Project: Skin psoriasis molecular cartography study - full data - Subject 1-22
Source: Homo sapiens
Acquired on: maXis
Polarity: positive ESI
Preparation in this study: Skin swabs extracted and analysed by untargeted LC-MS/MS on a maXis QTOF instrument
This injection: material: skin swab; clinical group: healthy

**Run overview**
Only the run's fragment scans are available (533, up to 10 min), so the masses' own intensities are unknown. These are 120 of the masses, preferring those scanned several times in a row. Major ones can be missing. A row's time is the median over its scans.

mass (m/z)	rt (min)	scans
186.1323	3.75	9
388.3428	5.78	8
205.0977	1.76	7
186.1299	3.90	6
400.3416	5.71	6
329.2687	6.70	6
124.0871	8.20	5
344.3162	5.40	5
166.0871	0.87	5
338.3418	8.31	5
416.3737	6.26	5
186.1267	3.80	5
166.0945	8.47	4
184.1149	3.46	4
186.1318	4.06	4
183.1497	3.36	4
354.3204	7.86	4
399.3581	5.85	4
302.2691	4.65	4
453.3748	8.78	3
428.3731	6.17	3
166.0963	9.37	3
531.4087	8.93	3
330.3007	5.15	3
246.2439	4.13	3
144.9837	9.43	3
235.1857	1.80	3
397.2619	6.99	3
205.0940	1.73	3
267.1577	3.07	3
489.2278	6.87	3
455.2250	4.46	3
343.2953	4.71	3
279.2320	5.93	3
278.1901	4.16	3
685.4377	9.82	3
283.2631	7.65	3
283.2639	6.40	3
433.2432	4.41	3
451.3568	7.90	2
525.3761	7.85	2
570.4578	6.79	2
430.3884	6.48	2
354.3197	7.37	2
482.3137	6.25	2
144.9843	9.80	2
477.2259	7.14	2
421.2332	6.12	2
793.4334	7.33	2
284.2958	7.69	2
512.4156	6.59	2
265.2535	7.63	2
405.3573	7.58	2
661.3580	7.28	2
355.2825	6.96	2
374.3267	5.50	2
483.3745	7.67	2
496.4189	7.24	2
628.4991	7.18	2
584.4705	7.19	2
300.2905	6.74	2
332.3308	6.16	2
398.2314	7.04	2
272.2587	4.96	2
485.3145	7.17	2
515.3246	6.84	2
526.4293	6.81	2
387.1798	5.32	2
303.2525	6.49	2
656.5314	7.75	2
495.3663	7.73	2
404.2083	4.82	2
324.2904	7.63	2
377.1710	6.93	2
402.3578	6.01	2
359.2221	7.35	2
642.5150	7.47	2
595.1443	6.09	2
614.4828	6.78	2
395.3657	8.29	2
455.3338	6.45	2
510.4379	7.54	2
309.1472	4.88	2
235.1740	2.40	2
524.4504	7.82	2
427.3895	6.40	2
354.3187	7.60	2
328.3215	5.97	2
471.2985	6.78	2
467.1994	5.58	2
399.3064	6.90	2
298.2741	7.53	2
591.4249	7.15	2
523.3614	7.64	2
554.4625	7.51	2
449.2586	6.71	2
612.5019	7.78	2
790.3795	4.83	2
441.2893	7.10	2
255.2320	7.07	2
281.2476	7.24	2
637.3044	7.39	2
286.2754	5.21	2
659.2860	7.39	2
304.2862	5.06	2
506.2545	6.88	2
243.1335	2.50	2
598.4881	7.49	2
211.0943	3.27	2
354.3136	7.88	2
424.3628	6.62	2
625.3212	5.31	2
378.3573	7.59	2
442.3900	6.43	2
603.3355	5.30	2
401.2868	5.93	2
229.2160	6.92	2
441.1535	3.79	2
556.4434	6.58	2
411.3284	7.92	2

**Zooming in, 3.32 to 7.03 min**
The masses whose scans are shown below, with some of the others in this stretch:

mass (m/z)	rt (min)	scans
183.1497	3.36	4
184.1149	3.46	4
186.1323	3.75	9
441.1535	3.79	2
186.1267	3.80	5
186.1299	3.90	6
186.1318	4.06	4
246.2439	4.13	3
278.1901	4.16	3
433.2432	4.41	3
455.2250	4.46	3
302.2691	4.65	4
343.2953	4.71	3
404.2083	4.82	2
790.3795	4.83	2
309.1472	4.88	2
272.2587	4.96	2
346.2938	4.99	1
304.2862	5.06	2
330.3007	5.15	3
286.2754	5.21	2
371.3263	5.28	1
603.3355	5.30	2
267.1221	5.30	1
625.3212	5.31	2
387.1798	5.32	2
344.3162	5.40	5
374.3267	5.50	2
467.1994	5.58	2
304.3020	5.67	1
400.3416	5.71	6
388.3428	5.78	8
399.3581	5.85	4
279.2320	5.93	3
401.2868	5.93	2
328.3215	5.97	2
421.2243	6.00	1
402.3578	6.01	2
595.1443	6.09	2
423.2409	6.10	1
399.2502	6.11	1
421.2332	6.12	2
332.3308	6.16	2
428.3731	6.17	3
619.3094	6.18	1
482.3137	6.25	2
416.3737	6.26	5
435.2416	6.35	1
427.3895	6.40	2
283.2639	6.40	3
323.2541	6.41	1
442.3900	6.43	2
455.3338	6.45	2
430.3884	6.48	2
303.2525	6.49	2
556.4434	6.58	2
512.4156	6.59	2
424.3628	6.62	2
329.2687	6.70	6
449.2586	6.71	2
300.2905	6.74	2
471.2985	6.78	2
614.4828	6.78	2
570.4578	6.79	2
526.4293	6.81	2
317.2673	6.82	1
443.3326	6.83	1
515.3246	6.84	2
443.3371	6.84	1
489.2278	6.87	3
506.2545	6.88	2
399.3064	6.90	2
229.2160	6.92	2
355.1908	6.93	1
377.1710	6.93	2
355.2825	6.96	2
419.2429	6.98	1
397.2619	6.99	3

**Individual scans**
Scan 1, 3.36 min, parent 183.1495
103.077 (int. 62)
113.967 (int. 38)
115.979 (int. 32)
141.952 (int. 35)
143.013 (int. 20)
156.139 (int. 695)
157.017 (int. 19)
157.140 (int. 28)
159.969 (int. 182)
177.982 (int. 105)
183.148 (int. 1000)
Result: Likely formula C10H18N2O ([M+H]+, ion C10H19N2O+). Confidence 0.96.
Peak formulas, by exact mass:
m/z 183.148 precursor
m/z 156.139 C9H18NO+ (HCN lost)

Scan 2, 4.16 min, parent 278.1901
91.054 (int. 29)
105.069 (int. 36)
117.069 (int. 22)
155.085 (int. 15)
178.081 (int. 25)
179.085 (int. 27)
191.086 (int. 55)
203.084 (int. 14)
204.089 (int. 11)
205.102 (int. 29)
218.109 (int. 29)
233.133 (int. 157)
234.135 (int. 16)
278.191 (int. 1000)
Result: The ion is C20H24N+. Confidence 1.00. Class: Dibenzocycloheptenes.
Peak formulas, by exact mass:
m/z 278.191 precursor
m/z 233.133 C18H17+ (C2H7N lost)
m/z 218.109 C17H14+•
m/z 205.102 C16H13+ (C4H11N lost)
m/z 191.086 C15H11+ (C5H13N lost)
m/z 179.085 C14H11+ (C6H13N lost)
m/z 155.085 C12H11+
m/z 117.069 C9H9+
m/z 105.069 C8H9+
m/z 91.054 C7H7+

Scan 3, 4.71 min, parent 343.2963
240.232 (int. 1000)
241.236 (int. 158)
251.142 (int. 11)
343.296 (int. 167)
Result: The ion is C19H39N2O3+. Confidence 0.92. Class: Carboxylic acids and derivatives.
Peak formulas, by exact mass:
m/z 343.296 precursor
m/z 240.232 C15H30NO+

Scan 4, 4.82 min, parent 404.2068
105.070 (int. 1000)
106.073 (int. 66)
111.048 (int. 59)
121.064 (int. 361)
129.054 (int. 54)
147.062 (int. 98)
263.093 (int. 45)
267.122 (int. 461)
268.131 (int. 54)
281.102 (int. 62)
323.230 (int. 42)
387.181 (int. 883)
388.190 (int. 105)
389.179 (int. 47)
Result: Likely formula C22H26O6 ([M+NH4]+, ion C22H30NO6+). Confidence 0.97.
Candidates for C22H26O6 [M+NH4]+, with the chance of each:
Cc1ccc(C2OC3COC(c4ccc(C)cc4)OC3C(C(O)CO)O2)cc1 47%
Cc1cccc(C2OC3COC(c4cccc(C)c4)OC3C(C(O)CO)O2)c1 6%
Cc1ccccc1C1OC2COC(c3ccccc3C)OC2C(C(O)CO)O1 5%
Cc1ccc(C2OCC(C3OC(c4ccc(C)cc4)OC3C(O)CO)O2)cc1 4%
other 38%
Peak formulas, by exact mass:
m/z 388.190 C22H28O6+•
m/z 387.181 C22H27O6+ (NH3 lost)
m/z 281.102 C14H17O6+
m/z 268.131 C17H18NO2+
m/z 267.122 C14H19O5+
m/z 129.054 C6H9O3+
m/z 121.064 C8H9O+
m/z 105.070 C8H9+

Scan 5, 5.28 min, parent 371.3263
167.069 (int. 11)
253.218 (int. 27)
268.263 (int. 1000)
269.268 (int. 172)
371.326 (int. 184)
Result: The ion is C21H43N2O3+. Confidence 0.92.
Peak formulas, by exact mass:
m/z 371.326 precursor
m/z 268.263 C17H34NO+

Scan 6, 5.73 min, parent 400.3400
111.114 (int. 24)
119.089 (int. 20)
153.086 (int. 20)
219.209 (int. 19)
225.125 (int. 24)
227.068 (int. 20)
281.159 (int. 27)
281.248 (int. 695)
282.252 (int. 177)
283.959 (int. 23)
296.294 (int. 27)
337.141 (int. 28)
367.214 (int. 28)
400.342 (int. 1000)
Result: Ion formula probably C23H46NO4+. This scan alone may not settle the call. Confidence 0.88.
Peak formulas, by exact mass:
m/z 400.342 precursor
m/z 281.248 C18H33O2+

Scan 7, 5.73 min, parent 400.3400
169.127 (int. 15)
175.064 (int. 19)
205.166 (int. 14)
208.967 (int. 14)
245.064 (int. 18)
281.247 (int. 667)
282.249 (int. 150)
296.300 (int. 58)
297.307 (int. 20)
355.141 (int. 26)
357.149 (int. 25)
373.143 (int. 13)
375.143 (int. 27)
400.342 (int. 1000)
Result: Ion formula probably C23H46NO4+. This scan alone may not settle the call. Confidence 0.88.
Peak formulas, by exact mass:
m/z 400.342 precursor
m/z 281.247 C18H33O2+

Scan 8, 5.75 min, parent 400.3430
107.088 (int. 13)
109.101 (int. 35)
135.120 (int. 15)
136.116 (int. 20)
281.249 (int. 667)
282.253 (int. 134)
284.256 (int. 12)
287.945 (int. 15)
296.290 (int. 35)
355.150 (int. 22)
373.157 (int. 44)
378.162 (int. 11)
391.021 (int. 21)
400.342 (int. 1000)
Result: Likely formula C23H46NO4 ([M]+, ion C23H46NO4+). Confidence 0.93.
Candidates for C23H46NO4 [M]+, with the chance of each:
2-[(3S)-3-acetyloxyhexadecanoyl]oxyethyl-trimethylazanium, CCCCCCCCCCCCCC(CC(=O)OCC[N+](C)(C)C)OC(C)=O 49%
CCCCCCC=CCCCCCCCC(=O)OCC[N+](C)(CCO)CCO 4%
other 47%
Peak formulas, by exact mass:
m/z 400.342 precursor
m/z 281.249 C18H33O2+
m/z 109.101 C8H13+

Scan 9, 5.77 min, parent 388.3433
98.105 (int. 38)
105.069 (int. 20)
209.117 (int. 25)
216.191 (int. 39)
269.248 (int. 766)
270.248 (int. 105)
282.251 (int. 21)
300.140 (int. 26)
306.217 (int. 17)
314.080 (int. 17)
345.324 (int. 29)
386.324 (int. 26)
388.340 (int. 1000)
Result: Likely formula C22H46NO4 ([M]+, ion C22H46NO4+). Confidence 0.74.
Candidates for C22H46NO4 [M]+, with the chance of each:
CCCCCCCCCCCCCCC(=O)OCC[N+](C)(CCO)CCO (in silico) 14%
CCCCCCCCCCCCCC(=O)OCCC[N+](C)(C)CC(O)CO (in silico) 3%
CCCCCCCCCCCCCC(=O)OCCC[N+](C)(CCO)CCO (in silico) 3%
other 80%
Peak formulas, by exact mass:
m/z 388.340 precursor
m/z 269.248 C17H33O2+

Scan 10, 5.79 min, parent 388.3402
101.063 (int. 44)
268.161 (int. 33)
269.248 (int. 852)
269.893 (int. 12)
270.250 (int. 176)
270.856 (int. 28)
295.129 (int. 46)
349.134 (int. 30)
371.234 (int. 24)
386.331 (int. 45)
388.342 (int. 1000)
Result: The ion is C22H46NO4+. This scan alone may not settle the call. Confidence 0.95.
Peak formulas, by exact mass:
m/z 388.342 precursor
m/z 269.248 C17H33O2+

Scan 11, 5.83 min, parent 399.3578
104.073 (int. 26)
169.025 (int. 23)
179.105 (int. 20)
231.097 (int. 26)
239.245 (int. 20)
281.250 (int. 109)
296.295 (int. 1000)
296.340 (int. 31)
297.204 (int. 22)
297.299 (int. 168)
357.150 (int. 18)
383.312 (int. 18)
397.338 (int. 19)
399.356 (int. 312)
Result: Likely pendecamaine, CCCCCCCCCCCCCCCC(=O)NCCC[N+](C)(C)CC(=O)[O-] or a close isomer (C23H46N2O3, [M+H]+). This scan alone may not settle the call. Confidence 0.76.
Peak formulas, by exact mass:
m/z 399.356 precursor
m/z 296.295 C19H38NO+

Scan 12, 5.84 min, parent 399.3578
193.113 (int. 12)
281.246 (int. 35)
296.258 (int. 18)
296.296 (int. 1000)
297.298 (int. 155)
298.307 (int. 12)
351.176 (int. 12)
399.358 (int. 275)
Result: Likely pendecamaine, CCCCCCCCCCCCCCCC(=O)NCCC[N+](C)(C)CC(=O)[O-] or a close isomer (C23H46N2O3, [M+H]+). Confidence 0.80. Class: Carboxylic acids and derivatives.
Peak formulas, by exact mass:
m/z 399.358 precursor
m/z 296.296 C19H38NO+

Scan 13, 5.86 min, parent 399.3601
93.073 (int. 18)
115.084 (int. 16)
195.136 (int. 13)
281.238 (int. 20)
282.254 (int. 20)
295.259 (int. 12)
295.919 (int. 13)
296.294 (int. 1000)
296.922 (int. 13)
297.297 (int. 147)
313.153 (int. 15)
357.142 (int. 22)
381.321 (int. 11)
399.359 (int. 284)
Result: Likely pendecamaine, CCCCCCCCCCCCCCCC(=O)NCCC[N+](C)(C)CC(=O)[O-] or a close isomer (C23H46N2O3, [M+H]+). Confidence 0.80. Class: Carboxylic acids and derivatives.
Peak formulas, by exact mass:
m/z 399.359 precursor
m/z 296.294 C19H38NO+

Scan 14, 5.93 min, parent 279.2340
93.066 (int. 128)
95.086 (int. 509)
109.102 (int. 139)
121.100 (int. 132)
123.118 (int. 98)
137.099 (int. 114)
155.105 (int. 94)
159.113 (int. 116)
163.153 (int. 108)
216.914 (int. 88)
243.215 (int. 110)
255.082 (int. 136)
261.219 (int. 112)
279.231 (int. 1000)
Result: The ion is C18H31O2+. This scan alone may not settle the call.

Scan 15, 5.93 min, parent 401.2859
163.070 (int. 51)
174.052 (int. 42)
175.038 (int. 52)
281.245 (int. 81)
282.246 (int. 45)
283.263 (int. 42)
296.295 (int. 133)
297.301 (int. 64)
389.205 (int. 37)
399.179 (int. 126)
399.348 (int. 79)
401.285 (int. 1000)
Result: Ion formula probably C20H42NaO6+. Another ion of the same compound would help confirm this.

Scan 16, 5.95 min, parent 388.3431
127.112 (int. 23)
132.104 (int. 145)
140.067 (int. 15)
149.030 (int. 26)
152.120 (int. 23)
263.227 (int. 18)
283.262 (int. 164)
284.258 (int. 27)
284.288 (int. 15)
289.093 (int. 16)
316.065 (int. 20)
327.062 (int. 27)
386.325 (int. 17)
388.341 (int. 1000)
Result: Ion formula probably C22H46NO4+. This scan alone may not settle the call.

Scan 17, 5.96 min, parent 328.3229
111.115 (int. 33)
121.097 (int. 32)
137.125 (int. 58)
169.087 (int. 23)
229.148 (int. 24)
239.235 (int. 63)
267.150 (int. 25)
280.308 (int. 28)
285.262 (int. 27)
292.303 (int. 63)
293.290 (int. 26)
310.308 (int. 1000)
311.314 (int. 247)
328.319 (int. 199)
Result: The ion is C20H42NO2+. This scan alone may not settle the call. Confidence 0.94.
Peak formulas, by exact mass:
m/z 328.319 precursor
m/z 310.308 C20H40NO+ (H2O lost)
m/z 239.235 C16H31O+ (C4H11NO lost)

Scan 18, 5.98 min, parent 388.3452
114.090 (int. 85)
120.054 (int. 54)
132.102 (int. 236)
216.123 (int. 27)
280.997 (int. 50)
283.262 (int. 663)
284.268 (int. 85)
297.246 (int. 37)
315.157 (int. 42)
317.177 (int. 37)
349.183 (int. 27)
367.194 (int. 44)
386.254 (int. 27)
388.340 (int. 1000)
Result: Ion formula probably C22H46NO4+. This scan alone may not settle the call. Confidence 0.75.
Peak formulas, by exact mass:
m/z 388.340 precursor
m/z 283.262 C18H35O2+
m/z 132.102 C6H14NO2+

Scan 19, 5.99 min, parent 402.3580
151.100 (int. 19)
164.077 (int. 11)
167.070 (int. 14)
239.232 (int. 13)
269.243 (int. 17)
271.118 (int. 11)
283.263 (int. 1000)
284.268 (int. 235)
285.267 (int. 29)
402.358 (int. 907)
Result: Likely 2-hexadecanoyloxyethyl-bis(2-hydroxyethyl)-methylazanium, CCCCCCCCCCCCCCCC(=O)OCC[N+](C)(CCO)CCO or a close isomer (C23H48NO4, [M]+). Confidence 0.70.
Peak formulas, by exact mass:
m/z 402.358 precursor
m/z 283.263 C18H35O2+

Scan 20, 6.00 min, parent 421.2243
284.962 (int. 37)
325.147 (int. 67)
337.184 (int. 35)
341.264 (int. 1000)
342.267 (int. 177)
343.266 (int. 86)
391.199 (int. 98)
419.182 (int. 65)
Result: Likely 2-[2-(2-dodecoxyethoxy)ethoxy]ethyl hydrogen sulfate, CCCCCCCCCCCCOCCOCCOCCOS(=O)(=O)O or a close isomer (C18H38O7S, [M+Na]+). Confidence 0.71.
Peak formulas, by exact mass:
m/z 341.264 C18H38NaO4+ (SO3 lost)

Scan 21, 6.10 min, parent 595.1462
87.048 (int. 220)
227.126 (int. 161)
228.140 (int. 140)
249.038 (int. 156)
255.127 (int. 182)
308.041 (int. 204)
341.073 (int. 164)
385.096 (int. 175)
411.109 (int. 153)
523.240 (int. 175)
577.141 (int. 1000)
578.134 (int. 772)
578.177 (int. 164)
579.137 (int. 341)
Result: Ion formula probably C30H27O13+. This scan alone may not settle the call. Some main peaks are unassigned, so the spectrum may be mixed.

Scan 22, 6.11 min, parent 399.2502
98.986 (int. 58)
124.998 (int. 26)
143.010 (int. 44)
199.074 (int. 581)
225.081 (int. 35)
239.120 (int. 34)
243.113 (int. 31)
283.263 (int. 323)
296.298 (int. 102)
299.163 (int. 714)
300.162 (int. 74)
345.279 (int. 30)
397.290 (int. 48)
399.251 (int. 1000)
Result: Likely Tri(butoxyethyl)phosphate, CCCCOCCOP(=O)(OCCOCCCC)OCCOCCCC or a close isomer (C18H39O7P, [M+H]+). Confidence 0.80. Class: Organic phosphoric acids and derivatives.
Candidates for C18H39O7P [M+H]+, with the chance of each:
Tri(butoxyethyl)phosphate, CCCCOCCOP(=O)(OCCOCCCC)OCCOCCCC 50%
tris[1-(2-methylpropoxy)ethyl] phosphate, CC(C)COC(C)OP(=O)(OC(C)OCC(C)C)OC(C)OCC(C)C 14%
other 36%
Peak formulas, by exact mass:
m/z 399.251 precursor
m/z 299.163 C12H28O6P+
m/z 143.010 C2H8O5P+

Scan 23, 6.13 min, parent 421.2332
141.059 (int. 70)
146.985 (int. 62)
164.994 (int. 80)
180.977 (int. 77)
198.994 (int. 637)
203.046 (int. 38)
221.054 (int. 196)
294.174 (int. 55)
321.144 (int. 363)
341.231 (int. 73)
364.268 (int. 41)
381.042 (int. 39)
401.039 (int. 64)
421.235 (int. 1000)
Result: Comes out with scan 22, and together they fit one molecule, C18H39O7P, as [M+H]+ there and [M+Na]+ here. That would make the ion C18H39NaO7P+.

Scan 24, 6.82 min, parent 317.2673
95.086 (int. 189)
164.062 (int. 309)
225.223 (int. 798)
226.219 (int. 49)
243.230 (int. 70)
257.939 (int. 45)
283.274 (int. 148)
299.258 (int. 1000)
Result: The ion is C18H37O4+. Confidence 1.00. Class: Glycerolipids.
Peak formulas, by exact mass:
m/z 299.258 C18H35O3+ (H2O lost)
m/z 243.230 C15H31O2+ (C3H6O2 lost)
m/z 225.223 C15H29O+ (C3H8O3 lost)
m/z 95.086 C7H11+

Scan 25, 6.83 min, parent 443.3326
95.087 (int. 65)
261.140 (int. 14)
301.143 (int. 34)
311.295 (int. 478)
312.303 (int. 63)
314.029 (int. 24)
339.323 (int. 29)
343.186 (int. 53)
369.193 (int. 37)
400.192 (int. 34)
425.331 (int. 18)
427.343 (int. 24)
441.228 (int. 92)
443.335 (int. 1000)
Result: Ion formula probably C25H47O6+. This scan alone may not settle the call. Confidence 0.65.
Peak formulas, by exact mass:
m/z 443.335 precursor
m/z 339.323 C22H43O2+
m/z 311.295 C20H39O2+

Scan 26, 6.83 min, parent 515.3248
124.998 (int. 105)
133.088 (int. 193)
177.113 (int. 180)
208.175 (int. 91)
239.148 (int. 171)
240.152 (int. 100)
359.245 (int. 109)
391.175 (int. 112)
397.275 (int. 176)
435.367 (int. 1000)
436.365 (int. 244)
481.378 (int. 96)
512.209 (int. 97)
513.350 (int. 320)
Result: Ion formula probably C24H51O9S+. This scan alone may not settle the call. Confidence 0.72.
Candidates for C24H50O9S [M+H]+, with the chance of each:
CCCCCCCCCCCCCCOCCOCCOCCOCCOCCOS(=O)(=O)O 27%
CCCCCCCCCCOCCCOCCCOCCCOCCCOCCOS(=O)(=O)O 8%
other 65%
Peak formulas, by exact mass:
m/z 435.367 C24H51O6+ (SO3 lost)
m/z 397.275 C23H41O3S+
m/z 240.152 C17H20O+•
m/z 177.113 C8H17O4+

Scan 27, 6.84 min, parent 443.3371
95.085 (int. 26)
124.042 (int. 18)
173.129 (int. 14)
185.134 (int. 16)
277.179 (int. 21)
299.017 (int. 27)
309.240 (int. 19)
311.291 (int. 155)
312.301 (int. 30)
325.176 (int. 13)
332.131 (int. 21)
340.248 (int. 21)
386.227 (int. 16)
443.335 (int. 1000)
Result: Ion formula probably C25H47O6+. This scan alone may not settle the call.

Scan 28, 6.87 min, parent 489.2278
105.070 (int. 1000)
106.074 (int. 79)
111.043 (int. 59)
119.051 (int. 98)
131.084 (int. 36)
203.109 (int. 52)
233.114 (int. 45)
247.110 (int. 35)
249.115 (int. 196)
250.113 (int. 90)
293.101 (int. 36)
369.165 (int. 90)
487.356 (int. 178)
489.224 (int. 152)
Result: Ion formula probably C30H33O6+. Another ion of the same compound would help confirm this. Confidence 0.77.
Peak formulas, by exact mass:
m/z 489.224 precursor
m/z 369.165 C29H21+
m/z 111.043 C6H7O2+
m/z 105.070 C8H9+

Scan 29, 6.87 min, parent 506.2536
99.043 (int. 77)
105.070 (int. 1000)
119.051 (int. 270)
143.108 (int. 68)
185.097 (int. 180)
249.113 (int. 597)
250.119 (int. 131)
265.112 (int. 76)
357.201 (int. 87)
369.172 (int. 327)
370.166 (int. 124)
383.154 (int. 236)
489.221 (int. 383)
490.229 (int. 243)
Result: Fragments with one fitting formula: 143.108 C8H15O2+, 105.070 C8H9+.

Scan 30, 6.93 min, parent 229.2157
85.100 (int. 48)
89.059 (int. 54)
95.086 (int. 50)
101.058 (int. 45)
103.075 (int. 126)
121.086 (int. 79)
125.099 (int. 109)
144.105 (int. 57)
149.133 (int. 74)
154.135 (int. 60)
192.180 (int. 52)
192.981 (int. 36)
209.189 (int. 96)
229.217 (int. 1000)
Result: Likely formula C14H28O2 ([M+H]+, ion C14H29O2+).

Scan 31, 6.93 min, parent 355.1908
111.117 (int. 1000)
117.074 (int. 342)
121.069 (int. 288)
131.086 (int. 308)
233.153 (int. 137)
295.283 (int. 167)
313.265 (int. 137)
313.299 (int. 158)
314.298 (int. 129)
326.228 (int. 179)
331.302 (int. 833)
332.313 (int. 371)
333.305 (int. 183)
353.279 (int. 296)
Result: [M+H]+ of C22H26O4; best candidate, uncertain: 2,2,4-Trimethylpentane-1,3-diyl dibenzoate, CC(C)C(OC(=O)c1ccccc1)C(C)(C)COC(=O)c1ccccc1. Some main peaks are unassigned, so the spectrum may be mixed.

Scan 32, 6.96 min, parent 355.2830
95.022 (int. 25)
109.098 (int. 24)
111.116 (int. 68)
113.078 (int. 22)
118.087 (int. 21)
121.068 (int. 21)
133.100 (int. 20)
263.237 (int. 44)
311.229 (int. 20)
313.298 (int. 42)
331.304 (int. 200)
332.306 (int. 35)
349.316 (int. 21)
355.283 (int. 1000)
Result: Ion formula probably C21H39O4+.

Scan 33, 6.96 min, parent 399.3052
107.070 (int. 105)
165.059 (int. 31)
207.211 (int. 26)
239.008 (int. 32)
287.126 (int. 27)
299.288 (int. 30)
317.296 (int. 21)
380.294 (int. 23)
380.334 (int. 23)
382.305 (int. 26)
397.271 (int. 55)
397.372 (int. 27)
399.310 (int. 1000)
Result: Ion formula probably C21H44NaO5+. Another ion of the same compound would help confirm this.

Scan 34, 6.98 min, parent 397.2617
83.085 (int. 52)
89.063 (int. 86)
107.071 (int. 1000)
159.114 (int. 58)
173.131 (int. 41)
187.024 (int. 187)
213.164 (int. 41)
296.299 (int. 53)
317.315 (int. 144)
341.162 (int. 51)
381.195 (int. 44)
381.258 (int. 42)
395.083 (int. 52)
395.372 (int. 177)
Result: Ion formula probably C19H41O6S+. Confidence 0.58.
Candidates for C19H40O6S [M+H]+, with the chance of each:
CCCCCCCCCCCC(CCS(=O)(=O)O)COCCOCCO 21%
CCCCCCC(CCCC)COCCOCCOCCCS(=O)(=O)O 14%
other 65%
Peak formulas, by exact mass:
m/z 213.164 C16H21+
m/z 107.071 C4H11O3+
m/z 83.085 C6H11+

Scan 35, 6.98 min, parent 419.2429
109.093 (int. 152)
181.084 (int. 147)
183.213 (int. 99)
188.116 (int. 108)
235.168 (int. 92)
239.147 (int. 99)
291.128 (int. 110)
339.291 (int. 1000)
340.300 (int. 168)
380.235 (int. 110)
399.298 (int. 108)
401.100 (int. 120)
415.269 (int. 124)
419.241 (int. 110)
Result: The ion is C19H40NaO6S+. This scan alone may not settle the call. Some main peaks are unassigned, so the spectrum may be mixed.

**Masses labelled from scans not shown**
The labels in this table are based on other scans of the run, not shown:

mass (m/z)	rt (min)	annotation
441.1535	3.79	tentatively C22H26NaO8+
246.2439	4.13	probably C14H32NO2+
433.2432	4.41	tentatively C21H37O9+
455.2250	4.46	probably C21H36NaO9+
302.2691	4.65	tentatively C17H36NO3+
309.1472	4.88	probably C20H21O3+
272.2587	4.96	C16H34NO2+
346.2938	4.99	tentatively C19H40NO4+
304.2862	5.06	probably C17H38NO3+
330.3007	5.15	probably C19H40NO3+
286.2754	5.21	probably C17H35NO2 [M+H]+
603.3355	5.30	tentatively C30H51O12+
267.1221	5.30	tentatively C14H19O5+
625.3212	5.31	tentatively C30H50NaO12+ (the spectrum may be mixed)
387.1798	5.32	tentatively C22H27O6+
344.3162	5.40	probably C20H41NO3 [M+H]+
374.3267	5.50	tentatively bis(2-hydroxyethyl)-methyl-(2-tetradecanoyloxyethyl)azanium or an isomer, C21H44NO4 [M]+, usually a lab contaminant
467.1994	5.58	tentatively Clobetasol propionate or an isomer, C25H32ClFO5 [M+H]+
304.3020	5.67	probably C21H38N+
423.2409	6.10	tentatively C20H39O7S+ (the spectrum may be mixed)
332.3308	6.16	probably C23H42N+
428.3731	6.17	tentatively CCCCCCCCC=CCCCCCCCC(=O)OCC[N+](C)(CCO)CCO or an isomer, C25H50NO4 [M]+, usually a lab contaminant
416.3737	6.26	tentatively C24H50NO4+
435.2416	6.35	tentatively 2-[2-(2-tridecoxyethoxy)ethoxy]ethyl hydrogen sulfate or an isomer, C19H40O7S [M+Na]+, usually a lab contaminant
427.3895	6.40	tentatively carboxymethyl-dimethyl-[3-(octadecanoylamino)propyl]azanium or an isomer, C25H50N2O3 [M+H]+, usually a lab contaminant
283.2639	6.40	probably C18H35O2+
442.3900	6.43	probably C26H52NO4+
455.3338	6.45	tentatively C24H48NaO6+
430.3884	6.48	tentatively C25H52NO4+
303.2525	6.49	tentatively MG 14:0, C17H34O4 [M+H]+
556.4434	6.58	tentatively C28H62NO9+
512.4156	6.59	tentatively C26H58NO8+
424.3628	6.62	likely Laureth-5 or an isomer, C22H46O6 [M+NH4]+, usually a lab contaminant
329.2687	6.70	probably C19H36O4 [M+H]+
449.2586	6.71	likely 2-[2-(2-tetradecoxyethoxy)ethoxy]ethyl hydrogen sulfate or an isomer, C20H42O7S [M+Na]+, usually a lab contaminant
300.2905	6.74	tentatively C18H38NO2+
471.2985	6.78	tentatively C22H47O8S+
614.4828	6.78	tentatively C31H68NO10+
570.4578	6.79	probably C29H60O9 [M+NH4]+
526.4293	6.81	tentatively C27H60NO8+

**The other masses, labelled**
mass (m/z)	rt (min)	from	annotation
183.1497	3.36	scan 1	probably C10H18N2O [M+H]+
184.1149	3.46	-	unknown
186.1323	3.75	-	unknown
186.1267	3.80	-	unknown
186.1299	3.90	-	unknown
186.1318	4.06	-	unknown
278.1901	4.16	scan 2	C20H24N+
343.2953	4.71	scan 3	C19H39N2O3+
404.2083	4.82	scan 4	probably C22H26O6 [M+NH4]+
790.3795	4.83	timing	probably [2M+NH4]+ of the molecule that gives 404.2083 (C22H26O6)
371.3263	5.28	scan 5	C21H43N2O3+
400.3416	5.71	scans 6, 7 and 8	probably C23H46NO4 [M]+
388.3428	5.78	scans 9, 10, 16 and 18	probably C22H46NO4 [M]+
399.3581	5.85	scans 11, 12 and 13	likely pendecamaine or an isomer, C23H46N2O3 [M+H]+, usually a lab contaminant
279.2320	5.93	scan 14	probably C18H31O2+
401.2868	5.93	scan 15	tentatively C20H42NaO6+
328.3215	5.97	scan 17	probably C20H42NO2+
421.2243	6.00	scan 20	likely 2-[2-(2-dodecoxyethoxy)ethoxy]ethyl hydrogen sulfate or an isomer, C18H38O7S [M+Na]+, usually a lab contaminant
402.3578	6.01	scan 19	likely 2-hexadecanoyloxyethyl-bis(2-hydroxyethyl)-methylazanium or an isomer, C23H48NO4 [M]+, usually a lab contaminant
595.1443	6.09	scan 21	tentatively C30H27O13+ (the spectrum may be mixed)
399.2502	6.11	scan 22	likely Tri(butoxyethyl)phosphate or an isomer, C18H39O7P [M+H]+, usually a lab contaminant
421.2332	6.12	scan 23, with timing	probably [M+Na]+ of the molecule that gives 399.2502 (likely Tri(butoxyethyl)phosphate or an isomer), usually a lab contaminant
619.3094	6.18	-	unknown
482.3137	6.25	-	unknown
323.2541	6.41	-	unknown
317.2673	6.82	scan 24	C18H37O4+
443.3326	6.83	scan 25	tentatively C25H47O6+
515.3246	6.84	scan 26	tentatively C24H51O9S+
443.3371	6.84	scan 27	tentatively C25H47O6+
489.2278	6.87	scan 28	tentatively C30H33O6+
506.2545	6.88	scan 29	unknown
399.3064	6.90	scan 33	tentatively C21H44NaO5+
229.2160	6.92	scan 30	probably C14H28O2 [M+H]+
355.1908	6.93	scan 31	tentatively 2,2,4-Trimethylpentane-1,3-diyl dibenzoate, C22H26O4 [M+H]+ (the spectrum may be mixed), usually a lab contaminant
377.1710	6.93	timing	probably [M+Na]+ of the molecule that gives 355.1908 (tentatively 2,2,4-Trimethylpentane-1,3-diyl dibenzoate), usually a lab contaminant
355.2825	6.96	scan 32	tentatively C21H39O4+
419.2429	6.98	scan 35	probably C19H40NaO6S+ (the spectrum may be mixed)
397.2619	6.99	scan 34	tentatively C19H41O6S+

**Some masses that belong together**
- At 4.82 min, 2 masses probably come from one molecule, C22H26O6: 404.2083 [M+NH4]+ and 790.3795 [2M+NH4]+.
- At 6.11 min, 2 masses probably come from one molecule, likely Tri(butoxyethyl)phosphate or an isomer (C18H39O7P), usually a lab contaminant: 399.2502 [M+H]+ and 421.2332 [M+Na]+.
- At 6.93 min, 2 masses probably come from one molecule, tentatively 2,2,4-Trimethylpentane-1,3-diyl dibenzoate (C22H26O4), usually a lab contaminant: 355.1908 [M+H]+ and 377.1710 [M+Na]+.